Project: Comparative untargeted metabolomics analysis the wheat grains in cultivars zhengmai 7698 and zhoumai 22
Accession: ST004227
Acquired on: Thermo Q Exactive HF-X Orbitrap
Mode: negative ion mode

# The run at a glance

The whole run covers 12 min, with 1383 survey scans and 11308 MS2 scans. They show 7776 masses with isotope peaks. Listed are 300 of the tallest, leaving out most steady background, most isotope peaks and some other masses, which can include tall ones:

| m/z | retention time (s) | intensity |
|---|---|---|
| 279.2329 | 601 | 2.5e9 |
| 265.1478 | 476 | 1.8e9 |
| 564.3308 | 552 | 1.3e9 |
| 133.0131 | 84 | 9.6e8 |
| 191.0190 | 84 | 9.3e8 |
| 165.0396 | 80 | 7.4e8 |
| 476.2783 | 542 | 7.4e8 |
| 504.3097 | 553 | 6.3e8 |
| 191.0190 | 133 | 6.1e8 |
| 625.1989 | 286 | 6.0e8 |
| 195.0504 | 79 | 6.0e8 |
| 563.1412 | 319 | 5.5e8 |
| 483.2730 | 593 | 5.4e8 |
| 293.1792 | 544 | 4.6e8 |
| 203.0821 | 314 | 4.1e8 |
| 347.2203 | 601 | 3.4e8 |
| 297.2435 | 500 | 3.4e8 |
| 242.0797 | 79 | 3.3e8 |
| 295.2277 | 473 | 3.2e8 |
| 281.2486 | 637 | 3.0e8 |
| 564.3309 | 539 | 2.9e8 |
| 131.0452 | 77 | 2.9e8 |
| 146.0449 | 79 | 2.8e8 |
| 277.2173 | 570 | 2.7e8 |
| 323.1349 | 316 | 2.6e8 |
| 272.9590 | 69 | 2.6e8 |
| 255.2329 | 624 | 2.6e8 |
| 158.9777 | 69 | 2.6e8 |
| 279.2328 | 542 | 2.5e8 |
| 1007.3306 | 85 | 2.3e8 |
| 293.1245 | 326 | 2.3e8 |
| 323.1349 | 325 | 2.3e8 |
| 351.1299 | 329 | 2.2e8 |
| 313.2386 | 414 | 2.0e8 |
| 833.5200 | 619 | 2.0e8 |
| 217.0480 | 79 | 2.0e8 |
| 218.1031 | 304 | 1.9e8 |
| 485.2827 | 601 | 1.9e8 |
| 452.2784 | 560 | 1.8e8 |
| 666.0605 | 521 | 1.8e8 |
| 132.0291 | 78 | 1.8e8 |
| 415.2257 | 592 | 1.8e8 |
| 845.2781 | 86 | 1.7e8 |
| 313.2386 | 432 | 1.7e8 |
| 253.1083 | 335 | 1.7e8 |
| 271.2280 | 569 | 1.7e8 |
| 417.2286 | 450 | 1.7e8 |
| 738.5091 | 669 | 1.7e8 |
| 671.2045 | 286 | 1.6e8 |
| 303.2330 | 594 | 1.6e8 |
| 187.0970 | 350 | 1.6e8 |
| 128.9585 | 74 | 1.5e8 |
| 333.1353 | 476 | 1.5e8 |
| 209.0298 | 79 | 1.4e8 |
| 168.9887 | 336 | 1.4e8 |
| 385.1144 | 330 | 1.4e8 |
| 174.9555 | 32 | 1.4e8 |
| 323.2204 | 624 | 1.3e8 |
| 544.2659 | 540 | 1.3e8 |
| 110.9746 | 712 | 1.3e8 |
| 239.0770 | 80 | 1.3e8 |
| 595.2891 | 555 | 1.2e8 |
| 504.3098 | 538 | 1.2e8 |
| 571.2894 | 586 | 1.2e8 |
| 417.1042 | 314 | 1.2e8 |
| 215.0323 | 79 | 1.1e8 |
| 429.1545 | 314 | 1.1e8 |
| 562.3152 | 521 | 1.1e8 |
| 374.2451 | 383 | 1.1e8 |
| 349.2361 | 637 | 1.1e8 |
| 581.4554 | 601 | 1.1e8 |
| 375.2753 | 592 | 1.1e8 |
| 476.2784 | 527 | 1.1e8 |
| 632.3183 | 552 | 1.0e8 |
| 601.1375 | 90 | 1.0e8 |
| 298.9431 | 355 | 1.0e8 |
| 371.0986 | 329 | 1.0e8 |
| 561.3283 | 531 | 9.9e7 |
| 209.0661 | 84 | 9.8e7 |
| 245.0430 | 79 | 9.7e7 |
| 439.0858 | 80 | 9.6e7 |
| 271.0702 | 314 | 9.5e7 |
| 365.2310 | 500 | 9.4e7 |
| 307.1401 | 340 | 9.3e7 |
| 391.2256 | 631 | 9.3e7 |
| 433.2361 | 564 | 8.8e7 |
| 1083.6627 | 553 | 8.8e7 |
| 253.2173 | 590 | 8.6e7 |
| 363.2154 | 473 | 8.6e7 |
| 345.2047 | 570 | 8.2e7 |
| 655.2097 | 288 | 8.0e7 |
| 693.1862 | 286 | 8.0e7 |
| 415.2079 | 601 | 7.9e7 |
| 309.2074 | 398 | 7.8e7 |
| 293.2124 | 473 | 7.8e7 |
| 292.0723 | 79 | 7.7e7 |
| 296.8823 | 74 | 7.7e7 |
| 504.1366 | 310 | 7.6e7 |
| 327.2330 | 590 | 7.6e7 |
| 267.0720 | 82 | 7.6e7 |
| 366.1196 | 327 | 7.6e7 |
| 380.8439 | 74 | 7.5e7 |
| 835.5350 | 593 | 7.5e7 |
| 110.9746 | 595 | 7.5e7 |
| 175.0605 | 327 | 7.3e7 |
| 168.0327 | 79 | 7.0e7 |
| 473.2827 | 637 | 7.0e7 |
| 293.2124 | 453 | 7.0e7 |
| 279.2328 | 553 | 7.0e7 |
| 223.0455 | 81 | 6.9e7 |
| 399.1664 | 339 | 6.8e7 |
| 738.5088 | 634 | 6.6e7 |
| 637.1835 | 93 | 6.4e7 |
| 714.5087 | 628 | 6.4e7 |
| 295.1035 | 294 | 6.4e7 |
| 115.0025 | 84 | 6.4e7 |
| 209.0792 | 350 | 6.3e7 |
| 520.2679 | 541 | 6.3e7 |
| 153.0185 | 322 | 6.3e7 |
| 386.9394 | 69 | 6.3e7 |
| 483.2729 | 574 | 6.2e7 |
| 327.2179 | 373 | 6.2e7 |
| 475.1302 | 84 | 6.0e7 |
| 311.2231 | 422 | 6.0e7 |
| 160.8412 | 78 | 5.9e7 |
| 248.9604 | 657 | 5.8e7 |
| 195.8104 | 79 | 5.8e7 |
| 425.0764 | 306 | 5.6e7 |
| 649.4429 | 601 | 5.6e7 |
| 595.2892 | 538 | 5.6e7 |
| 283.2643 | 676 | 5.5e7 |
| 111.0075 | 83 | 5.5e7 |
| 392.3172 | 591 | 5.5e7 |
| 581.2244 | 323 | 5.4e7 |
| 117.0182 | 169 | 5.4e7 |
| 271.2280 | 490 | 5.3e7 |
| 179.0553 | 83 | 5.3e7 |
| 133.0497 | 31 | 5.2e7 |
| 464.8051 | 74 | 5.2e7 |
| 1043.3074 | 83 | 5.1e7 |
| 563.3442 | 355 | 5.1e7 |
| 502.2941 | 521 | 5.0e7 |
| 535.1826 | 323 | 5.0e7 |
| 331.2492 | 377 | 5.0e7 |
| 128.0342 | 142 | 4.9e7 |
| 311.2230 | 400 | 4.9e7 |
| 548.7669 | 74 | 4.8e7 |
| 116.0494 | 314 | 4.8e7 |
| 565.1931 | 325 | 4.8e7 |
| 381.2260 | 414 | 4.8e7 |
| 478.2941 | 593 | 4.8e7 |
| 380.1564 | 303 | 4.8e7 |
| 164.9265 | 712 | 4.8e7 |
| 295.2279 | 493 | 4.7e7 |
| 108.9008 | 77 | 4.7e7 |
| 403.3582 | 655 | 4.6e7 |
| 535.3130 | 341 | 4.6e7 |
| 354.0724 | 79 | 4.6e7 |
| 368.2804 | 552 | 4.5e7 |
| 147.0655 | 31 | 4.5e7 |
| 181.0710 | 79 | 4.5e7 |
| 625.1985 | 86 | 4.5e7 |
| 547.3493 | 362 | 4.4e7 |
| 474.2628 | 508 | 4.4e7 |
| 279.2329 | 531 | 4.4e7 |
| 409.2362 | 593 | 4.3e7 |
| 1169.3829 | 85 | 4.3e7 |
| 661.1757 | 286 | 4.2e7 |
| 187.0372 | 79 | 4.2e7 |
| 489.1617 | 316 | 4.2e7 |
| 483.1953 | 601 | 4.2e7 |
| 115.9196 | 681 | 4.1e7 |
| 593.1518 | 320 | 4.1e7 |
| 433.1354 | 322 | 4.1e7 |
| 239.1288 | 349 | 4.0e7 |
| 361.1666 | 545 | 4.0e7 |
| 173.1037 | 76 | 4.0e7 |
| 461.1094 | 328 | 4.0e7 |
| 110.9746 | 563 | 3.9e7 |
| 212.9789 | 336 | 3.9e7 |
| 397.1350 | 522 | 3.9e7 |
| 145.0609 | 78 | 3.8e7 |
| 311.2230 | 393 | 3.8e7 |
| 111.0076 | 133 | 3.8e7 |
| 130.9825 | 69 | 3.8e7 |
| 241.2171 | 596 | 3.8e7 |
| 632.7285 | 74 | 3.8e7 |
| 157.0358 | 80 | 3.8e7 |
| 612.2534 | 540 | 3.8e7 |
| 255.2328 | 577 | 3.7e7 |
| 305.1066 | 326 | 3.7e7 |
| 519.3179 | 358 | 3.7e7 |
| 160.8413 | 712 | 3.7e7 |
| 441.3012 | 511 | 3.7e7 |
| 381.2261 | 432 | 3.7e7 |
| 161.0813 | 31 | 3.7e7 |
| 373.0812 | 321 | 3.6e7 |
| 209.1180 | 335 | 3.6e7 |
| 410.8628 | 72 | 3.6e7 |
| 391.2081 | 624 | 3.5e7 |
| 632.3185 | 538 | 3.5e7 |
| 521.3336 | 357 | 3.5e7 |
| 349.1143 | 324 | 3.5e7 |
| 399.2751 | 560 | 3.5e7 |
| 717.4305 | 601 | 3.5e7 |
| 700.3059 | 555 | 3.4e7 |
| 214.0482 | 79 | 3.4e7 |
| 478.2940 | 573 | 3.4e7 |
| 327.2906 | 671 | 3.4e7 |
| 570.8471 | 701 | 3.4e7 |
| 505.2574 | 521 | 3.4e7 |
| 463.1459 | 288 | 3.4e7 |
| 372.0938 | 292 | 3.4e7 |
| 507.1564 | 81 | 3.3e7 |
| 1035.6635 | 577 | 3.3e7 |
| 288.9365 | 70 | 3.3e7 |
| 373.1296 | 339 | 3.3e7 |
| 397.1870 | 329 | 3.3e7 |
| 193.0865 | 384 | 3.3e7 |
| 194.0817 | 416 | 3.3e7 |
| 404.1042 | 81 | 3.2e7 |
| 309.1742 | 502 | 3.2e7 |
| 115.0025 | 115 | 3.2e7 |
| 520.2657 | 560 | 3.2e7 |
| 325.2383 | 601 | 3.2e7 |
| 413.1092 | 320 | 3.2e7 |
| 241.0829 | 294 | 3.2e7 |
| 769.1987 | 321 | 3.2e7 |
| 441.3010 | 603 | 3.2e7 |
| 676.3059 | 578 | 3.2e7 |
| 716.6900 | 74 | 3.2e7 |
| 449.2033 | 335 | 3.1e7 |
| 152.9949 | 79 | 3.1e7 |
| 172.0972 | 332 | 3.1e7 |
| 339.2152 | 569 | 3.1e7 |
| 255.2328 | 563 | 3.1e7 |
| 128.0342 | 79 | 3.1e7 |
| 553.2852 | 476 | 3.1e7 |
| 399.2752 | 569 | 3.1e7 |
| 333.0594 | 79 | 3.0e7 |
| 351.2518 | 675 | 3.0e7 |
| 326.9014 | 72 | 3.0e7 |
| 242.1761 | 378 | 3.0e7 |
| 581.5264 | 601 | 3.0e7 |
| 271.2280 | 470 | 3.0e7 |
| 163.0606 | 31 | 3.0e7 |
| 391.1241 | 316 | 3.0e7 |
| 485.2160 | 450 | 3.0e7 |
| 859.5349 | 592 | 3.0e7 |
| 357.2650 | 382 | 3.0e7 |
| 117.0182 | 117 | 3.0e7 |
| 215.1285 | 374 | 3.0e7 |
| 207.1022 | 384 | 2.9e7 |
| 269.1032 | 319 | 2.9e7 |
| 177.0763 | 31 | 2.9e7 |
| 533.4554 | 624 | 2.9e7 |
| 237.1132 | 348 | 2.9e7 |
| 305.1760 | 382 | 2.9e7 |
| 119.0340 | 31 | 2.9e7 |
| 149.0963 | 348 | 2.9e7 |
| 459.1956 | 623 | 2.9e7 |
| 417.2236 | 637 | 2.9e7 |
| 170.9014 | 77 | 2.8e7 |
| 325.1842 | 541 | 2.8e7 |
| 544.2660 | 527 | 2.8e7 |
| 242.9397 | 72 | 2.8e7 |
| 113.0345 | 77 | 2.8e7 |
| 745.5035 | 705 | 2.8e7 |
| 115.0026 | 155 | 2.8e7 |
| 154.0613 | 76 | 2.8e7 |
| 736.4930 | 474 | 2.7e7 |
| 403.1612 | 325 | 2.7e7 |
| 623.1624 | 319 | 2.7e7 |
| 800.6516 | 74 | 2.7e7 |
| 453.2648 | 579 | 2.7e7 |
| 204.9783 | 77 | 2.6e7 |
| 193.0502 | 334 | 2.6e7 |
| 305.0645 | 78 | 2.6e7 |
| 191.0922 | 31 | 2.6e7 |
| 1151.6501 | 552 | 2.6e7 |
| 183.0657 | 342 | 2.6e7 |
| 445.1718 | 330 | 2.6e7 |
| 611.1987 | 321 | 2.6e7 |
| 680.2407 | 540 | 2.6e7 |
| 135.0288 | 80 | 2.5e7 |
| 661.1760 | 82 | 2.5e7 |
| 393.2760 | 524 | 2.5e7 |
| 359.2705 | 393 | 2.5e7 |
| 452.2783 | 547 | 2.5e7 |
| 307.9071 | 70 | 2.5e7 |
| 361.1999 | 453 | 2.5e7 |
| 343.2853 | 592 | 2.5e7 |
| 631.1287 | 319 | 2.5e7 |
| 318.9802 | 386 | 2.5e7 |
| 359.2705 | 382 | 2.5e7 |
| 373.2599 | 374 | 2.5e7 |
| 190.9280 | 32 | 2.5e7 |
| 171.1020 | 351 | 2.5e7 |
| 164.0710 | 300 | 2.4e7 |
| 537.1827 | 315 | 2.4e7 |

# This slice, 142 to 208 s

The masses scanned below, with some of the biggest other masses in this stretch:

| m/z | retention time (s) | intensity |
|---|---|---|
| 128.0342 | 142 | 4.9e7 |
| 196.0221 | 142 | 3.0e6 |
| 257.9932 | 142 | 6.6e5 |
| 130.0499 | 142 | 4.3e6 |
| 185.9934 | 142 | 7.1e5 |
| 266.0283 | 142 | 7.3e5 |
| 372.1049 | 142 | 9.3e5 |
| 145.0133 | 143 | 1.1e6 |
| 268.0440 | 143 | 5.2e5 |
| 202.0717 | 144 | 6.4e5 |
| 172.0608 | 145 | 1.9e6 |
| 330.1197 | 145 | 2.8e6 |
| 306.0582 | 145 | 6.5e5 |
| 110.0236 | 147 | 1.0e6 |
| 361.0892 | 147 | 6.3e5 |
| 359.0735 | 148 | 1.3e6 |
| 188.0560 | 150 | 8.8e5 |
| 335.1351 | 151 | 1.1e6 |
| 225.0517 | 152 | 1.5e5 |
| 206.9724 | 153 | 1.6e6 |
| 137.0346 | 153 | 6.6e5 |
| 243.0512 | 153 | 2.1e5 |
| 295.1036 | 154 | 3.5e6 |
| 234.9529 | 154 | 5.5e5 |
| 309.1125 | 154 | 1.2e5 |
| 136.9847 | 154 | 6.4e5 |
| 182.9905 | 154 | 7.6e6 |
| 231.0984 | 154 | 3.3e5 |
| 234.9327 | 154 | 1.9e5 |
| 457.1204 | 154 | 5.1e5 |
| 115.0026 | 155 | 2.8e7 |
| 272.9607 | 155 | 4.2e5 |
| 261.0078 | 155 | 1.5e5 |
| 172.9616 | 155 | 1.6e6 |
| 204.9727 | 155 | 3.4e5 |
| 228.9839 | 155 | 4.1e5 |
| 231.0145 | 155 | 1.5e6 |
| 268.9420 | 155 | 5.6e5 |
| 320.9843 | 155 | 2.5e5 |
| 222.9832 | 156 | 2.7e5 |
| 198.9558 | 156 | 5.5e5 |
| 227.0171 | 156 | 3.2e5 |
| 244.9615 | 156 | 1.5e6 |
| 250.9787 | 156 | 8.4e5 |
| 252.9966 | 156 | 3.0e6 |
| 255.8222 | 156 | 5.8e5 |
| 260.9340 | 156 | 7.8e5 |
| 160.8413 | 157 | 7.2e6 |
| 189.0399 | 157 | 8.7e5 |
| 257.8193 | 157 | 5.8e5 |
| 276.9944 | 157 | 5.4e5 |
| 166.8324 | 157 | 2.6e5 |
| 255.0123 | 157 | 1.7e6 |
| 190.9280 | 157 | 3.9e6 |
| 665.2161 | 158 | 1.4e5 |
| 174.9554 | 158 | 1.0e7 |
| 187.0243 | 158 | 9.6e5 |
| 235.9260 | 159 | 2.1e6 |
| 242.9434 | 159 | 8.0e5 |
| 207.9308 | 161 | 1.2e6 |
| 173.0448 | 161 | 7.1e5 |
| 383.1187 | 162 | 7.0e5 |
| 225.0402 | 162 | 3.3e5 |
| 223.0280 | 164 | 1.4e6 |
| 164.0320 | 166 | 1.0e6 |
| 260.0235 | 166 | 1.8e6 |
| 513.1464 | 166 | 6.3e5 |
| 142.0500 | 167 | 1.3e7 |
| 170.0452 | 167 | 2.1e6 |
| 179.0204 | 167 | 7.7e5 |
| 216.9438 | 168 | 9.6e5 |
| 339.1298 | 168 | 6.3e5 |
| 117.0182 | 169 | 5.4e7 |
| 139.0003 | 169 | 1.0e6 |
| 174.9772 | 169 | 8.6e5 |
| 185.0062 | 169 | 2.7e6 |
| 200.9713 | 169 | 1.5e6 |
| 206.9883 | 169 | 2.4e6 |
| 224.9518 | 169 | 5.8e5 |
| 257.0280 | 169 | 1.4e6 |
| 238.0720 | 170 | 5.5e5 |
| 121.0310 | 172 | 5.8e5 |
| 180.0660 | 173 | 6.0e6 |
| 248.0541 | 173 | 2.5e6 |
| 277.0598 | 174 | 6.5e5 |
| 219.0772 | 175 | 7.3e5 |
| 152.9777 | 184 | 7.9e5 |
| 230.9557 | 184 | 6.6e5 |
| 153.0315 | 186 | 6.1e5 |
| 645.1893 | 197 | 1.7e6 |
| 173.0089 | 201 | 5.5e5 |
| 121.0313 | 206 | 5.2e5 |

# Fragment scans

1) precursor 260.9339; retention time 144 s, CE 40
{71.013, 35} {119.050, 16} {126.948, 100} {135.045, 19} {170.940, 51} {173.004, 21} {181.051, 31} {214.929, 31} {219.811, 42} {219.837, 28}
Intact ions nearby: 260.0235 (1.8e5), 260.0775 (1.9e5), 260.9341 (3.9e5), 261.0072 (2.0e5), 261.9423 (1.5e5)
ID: Likely inorganic or metal-containing ion. A better scan would help confirm this. Confidence 0.78. The spectrum may be mixed.

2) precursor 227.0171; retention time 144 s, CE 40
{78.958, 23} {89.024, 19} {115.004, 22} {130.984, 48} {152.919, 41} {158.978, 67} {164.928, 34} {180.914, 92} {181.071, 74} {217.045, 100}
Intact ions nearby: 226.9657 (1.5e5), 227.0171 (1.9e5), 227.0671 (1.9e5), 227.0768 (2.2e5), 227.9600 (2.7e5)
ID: Tentative composition C7H8NaO7-. Another ion of the same compound would help confirm this. Much of the strong signal is not assigned to this ion. The spectrum may be mixed.

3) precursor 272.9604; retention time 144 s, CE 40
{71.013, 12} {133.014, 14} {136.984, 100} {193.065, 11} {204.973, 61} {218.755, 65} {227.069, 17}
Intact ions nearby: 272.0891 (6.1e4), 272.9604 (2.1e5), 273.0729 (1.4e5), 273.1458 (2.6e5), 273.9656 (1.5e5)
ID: Likely inorganic or metal-containing ion. Confidence 0.80. The spectrum may be mixed.

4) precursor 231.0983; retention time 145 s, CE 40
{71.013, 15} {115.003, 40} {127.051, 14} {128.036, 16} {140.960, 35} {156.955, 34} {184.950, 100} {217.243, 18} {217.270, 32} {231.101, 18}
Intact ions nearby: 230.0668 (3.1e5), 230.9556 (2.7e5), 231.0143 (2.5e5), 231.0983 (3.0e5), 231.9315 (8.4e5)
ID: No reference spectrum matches. No formula scored well. The spectrum may be mixed.

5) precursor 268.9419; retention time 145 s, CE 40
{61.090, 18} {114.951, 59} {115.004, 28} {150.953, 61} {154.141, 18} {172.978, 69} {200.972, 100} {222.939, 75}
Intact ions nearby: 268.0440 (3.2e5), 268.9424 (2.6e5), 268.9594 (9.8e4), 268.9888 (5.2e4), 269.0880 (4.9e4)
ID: Likely inorganic or metal-containing ion. Confidence 0.80. The spectrum may be mixed.

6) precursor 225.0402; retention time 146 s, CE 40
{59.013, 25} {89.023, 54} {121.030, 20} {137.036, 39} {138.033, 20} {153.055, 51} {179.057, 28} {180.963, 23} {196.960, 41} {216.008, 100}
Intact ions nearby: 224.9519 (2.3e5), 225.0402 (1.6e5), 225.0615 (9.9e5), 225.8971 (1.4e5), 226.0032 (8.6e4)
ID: Tentative composition C10H9O6-. A better scan would help confirm this. Much of the strong signal is not assigned to this ion. The spectrum may be mixed.

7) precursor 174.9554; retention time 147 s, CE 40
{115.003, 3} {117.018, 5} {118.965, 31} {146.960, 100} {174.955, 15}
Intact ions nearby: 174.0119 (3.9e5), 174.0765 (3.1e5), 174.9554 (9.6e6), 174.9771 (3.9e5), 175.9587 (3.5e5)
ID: Likely inorganic or metal-containing ion. Confidence 0.80.

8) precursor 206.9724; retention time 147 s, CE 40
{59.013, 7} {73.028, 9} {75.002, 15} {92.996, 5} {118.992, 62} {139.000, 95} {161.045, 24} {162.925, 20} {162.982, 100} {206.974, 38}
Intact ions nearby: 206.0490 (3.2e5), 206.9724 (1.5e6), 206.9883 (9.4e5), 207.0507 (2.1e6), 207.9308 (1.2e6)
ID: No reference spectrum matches. No formula scored well. Mass differences fit CO2 to 162.982. The spectrum may be mixed.

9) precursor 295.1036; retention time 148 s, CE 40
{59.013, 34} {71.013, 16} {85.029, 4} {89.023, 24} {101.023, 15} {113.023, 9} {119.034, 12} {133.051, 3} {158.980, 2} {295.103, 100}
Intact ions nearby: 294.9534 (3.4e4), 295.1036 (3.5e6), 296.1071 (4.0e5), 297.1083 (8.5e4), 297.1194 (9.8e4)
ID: C11H19O9-; most likely C11H20O9 as [M-H]-. No structure assigned. Confidence 0.99.
Annotated peaks: m/z 59.013 C2H3O2- | m/z 71.013 C3H3O2- | m/z 85.029 C4H5O2- | m/z 89.023 C3H5O3- | m/z 101.023 C4H5O3- | m/z 113.023 C5H5O3- | m/z 119.034 C4H7O4- | m/z 133.051 C5H9O4- | m/z 295.103 C11H19O9- precursor

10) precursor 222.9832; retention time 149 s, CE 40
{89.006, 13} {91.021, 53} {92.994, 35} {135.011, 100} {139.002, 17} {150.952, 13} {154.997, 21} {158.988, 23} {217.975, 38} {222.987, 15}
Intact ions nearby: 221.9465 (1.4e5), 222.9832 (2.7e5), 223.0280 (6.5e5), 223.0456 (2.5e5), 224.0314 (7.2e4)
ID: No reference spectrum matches. No formula scored well. The spectrum may be mixed.

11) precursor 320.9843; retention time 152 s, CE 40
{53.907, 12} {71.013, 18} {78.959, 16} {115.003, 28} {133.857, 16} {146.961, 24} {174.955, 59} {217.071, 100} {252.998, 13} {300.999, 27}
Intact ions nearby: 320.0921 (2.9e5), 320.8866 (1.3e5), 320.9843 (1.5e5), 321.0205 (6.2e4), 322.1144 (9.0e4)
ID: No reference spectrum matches. No formula scored well. The spectrum may be mixed.

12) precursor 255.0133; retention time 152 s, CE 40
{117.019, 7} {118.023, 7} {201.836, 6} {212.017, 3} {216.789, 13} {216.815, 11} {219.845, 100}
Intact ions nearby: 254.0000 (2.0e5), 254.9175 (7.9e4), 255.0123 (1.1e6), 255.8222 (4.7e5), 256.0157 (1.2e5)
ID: Likely inorganic or metal-containing ion. Confidence 0.65.

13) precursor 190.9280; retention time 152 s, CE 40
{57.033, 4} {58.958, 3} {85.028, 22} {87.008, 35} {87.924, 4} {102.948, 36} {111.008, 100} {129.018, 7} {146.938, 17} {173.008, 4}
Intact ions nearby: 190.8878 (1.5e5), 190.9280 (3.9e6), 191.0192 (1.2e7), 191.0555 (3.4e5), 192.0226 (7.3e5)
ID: Likely inorganic or metal-containing ion. Confidence 0.80. The spectrum may be mixed.

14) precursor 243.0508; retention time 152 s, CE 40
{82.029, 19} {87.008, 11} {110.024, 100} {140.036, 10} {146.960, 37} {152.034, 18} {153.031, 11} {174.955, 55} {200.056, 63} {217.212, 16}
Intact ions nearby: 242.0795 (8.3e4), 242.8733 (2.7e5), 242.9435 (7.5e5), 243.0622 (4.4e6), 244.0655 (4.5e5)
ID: Likely inorganic or metal-containing ion. A better scan would help confirm this. Confidence 0.78. The spectrum may be mixed.

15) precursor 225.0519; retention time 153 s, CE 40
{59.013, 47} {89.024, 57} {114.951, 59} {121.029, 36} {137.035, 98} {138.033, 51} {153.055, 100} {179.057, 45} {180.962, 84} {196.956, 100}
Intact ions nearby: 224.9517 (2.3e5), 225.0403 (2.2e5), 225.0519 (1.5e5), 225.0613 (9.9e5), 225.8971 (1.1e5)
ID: Tentative composition C9H9N2O5-. Confidence 0.74. The spectrum may be mixed.
Annotated peaks: m/z 59.013 C2H3O2- | m/z 89.024 C3H5O3- | m/z 121.029 C7H5O2- | m/z 137.035 C6H5N2O2- (C3H4O3 lost) | m/z 153.055 C8H9O3- (CN2O2 lost)

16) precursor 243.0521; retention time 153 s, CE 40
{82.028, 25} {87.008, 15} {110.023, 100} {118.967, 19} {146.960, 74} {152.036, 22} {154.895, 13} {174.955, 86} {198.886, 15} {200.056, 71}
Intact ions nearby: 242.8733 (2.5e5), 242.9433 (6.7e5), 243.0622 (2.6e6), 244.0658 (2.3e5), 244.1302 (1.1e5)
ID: Likely inorganic or metal-containing ion. A better scan would help confirm this. Confidence 0.71. The spectrum may be mixed.

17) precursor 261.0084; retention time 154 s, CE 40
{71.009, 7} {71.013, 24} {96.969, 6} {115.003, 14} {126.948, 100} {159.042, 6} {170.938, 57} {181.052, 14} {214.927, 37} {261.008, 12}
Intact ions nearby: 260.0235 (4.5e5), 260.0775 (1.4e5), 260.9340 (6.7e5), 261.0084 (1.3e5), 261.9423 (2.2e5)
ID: Likely inorganic or metal-containing ion. Confidence 0.80. The spectrum may be mixed.

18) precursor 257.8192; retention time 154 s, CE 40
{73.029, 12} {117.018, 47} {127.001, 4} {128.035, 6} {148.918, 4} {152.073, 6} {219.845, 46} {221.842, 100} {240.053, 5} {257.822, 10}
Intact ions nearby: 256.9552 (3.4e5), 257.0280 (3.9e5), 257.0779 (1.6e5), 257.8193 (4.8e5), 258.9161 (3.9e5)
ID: Likely inorganic or metal-containing ion. A better scan would help confirm this. Confidence 0.78. The spectrum may be mixed.

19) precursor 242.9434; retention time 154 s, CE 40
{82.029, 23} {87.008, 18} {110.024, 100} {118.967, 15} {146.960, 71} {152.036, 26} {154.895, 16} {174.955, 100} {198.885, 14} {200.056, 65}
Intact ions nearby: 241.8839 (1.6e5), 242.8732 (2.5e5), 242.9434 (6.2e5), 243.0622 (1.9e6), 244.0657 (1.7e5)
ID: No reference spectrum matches. No formula scored well. The spectrum may be mixed.

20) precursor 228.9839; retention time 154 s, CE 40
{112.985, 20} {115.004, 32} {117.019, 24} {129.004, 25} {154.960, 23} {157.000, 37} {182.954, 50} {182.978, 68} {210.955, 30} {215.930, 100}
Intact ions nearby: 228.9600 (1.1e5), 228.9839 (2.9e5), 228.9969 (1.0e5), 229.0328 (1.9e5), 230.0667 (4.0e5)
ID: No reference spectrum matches. No formula scored well. Mass differences fit CH2O2 to 182.978. The spectrum may be mixed.

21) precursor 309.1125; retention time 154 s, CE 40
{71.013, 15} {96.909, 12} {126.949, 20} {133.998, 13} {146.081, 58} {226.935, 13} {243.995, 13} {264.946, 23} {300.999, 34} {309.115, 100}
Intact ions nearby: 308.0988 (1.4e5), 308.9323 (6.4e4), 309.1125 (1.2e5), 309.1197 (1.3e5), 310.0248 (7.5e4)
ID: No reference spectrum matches. No formula scored well. The spectrum may be mixed.

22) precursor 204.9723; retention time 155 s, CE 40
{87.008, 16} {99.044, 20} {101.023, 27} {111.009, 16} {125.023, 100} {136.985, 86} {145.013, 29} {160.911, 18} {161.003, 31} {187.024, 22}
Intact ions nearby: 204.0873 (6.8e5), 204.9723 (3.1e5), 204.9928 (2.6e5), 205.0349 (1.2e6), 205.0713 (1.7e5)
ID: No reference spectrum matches. No formula scored well. The spectrum may be mixed.

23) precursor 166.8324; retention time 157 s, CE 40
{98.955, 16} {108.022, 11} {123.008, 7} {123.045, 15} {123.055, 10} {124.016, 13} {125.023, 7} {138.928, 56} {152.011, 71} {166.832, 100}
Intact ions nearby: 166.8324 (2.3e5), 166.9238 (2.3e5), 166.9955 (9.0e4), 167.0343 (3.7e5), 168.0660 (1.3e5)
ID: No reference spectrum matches. No formula scored well. The spectrum may be mixed.

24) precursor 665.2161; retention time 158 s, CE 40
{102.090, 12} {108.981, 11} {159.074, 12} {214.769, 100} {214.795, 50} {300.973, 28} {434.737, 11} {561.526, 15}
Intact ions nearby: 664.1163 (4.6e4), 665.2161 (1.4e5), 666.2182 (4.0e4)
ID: Tentative composition C24H41O21-. A better scan would help confirm this. Much of the strong signal is not assigned to this ion.

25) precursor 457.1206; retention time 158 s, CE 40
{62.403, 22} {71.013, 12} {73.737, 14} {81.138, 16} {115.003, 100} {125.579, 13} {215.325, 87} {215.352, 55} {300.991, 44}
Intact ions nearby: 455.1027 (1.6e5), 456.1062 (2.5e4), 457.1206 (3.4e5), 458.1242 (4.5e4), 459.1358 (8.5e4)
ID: Ion formula C16H25O15-; adduct and structure open. A better scan would help confirm this. Much of the strong signal is not assigned to this ion.

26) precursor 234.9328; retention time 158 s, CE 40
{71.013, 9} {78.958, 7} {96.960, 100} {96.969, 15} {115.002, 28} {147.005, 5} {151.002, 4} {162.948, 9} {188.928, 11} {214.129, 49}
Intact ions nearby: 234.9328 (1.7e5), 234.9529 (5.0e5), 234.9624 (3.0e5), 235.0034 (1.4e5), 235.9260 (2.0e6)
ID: Likely inorganic or metal-containing ion. Confidence 0.80. The spectrum may be mixed.

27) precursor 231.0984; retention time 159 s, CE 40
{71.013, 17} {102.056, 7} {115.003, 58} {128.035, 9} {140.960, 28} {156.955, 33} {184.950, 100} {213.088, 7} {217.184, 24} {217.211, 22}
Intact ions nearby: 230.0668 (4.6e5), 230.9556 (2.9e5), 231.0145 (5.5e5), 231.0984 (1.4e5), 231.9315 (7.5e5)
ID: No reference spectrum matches. No formula scored well. The spectrum may be mixed.

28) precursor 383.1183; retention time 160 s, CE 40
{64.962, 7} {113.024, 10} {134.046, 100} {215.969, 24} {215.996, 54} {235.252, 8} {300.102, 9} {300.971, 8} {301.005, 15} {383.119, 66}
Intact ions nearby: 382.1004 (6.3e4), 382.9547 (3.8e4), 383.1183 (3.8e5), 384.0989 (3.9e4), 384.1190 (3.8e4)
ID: Tentative composition C14H23O12-. A better scan would help confirm this. Much of the strong signal is not assigned to this ion.

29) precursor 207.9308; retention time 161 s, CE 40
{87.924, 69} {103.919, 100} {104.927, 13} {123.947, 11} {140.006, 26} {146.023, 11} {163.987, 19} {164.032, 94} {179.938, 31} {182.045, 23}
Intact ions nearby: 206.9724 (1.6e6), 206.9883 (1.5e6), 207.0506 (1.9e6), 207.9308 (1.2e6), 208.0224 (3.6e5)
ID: Likely inorganic or metal-containing ion. Confidence 0.80.

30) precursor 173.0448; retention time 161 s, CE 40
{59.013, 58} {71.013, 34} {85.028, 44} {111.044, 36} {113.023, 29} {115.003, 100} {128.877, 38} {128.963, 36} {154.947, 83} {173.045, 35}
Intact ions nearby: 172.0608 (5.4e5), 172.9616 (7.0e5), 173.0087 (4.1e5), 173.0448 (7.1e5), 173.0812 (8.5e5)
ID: Tentative composition C7H9O5-. Confidence 0.85. The spectrum may be mixed.
Annotated peaks: m/z 59.013 C2H3O2- | m/z 71.013 C3H3O2- | m/z 85.028 C4H5O2- (C3H4O3 lost) | m/z 111.044 C6H7O2- (CH2O3 lost) | m/z 113.023 C5H5O3- (C2H4O2 lost) | m/z 115.003 C4H3O4- (C3H6O lost) | m/z 173.045 C7H9O5- precursor

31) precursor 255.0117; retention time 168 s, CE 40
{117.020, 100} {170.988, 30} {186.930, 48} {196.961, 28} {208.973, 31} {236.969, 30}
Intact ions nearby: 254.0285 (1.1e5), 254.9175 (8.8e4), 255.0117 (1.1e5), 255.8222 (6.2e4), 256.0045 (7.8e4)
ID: Likely inorganic or metal-containing ion. Confidence 0.65. The spectrum may be mixed.

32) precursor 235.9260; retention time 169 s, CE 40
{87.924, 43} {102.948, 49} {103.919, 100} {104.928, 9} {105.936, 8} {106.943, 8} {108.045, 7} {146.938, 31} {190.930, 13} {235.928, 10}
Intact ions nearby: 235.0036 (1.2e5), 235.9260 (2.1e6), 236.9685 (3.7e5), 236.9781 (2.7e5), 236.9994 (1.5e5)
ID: Likely inorganic or metal-containing ion. Confidence 0.80.

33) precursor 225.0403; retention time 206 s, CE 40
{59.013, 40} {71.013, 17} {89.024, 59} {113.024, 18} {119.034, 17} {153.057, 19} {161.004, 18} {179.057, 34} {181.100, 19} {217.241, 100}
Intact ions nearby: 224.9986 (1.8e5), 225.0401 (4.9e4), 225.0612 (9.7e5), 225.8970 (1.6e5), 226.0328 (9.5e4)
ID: Tentative composition C10H9O6-. The spectrum may be mixed.

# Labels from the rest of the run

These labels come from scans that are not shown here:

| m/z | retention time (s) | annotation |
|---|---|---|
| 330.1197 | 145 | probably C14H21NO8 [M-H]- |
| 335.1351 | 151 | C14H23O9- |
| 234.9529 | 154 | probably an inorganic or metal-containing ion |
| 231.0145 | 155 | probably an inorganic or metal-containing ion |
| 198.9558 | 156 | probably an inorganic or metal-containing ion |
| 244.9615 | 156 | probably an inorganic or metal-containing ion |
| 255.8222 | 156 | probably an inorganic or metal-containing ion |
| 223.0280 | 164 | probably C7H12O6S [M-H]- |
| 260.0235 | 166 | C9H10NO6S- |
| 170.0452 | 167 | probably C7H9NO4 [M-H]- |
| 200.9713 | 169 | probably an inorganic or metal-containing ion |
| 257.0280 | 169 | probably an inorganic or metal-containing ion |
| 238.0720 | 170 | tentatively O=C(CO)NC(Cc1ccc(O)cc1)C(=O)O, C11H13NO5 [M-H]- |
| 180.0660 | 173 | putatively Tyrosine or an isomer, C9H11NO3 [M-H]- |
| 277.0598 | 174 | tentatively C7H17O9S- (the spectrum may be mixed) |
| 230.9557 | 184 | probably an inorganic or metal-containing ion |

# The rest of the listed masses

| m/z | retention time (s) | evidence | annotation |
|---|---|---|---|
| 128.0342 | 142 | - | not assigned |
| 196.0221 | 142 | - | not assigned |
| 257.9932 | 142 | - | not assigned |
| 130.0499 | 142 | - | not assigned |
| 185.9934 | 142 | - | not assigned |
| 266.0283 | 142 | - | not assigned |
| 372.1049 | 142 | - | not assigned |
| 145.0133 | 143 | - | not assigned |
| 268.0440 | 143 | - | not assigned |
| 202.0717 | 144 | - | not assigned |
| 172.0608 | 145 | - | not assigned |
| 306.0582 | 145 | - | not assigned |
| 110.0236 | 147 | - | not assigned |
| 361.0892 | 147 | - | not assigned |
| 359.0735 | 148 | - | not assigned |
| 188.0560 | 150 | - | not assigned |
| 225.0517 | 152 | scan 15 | tentatively C9H9N2O5- (the spectrum may be mixed) |
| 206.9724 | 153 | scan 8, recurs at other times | not assigned (perhaps background, or a peak's tail) |
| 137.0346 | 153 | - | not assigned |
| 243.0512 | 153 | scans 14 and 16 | probably an inorganic or metal-containing ion |
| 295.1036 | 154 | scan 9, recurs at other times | probably C11H20O9 [M-H]- (perhaps background, or a peak's tail) |
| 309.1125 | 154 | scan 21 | not assigned |
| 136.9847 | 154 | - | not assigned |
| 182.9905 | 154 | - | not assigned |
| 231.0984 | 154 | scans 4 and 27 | not assigned |
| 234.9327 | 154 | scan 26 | probably an inorganic or metal-containing ion |
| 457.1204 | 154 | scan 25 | probably C16H25O15- (the spectrum may be mixed) |
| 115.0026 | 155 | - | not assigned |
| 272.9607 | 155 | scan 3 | probably an inorganic or metal-containing ion |
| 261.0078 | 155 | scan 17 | probably an inorganic or metal-containing ion |
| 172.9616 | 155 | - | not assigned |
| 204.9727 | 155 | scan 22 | not assigned |
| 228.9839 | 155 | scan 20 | not assigned |
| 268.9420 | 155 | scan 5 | probably an inorganic or metal-containing ion |
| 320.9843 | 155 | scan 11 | not assigned |
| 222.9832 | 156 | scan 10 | not assigned |
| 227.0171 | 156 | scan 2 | tentatively C7H8NaO7- (the spectrum may be mixed) |
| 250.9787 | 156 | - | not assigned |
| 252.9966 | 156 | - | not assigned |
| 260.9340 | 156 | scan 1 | probably an inorganic or metal-containing ion |
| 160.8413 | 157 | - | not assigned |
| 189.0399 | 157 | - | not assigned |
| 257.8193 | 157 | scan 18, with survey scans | probably an isotope peak of 255.8222 |
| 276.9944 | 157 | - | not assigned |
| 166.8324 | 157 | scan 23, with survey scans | probably an isotope peak of 164.8354 |
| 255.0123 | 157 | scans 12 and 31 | probably an inorganic or metal-containing ion |
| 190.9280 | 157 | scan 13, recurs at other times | probably an inorganic or metal-containing ion (perhaps background, or a peak's tail) |
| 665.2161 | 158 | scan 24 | tentatively C24H41O21- (the spectrum may be mixed) |
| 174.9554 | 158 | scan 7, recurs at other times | probably an inorganic or metal-containing ion (perhaps background, or a peak's tail) |
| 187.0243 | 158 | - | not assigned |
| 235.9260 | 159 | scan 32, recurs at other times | probably an inorganic or metal-containing ion (perhaps background, or a peak's tail) |
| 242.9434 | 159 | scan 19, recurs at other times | not assigned (perhaps background, or a peak's tail) |
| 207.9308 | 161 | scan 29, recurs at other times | probably an inorganic or metal-containing ion (perhaps background, or a peak's tail) |
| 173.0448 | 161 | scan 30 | tentatively C7H9O5- (the spectrum may be mixed) |
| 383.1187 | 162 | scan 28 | tentatively C14H23O12- (the spectrum may be mixed) |
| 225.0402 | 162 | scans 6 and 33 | tentatively C10H9O6- (the spectrum may be mixed) |
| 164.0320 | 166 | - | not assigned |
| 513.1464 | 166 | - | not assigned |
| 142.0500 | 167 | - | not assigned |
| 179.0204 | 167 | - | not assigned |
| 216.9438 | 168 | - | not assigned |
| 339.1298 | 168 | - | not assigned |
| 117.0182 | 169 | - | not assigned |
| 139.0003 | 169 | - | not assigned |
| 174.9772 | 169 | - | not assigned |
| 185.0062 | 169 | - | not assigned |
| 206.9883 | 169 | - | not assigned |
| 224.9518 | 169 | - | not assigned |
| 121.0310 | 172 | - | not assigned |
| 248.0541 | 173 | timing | probably [M-H+HCOONa]- of the molecule that gives 180.0660 (putatively Tyrosine or an isomer) |
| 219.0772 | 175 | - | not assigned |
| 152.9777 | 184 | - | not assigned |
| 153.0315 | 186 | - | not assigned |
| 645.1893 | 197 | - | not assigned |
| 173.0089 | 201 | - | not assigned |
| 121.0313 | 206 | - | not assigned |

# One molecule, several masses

- At 173 s, 2 masses probably come from one molecule, putatively Tyrosine or an isomer (C9H11NO3): 180.0660 [M-H]- and 248.0541 [M-H+HCOONa]-.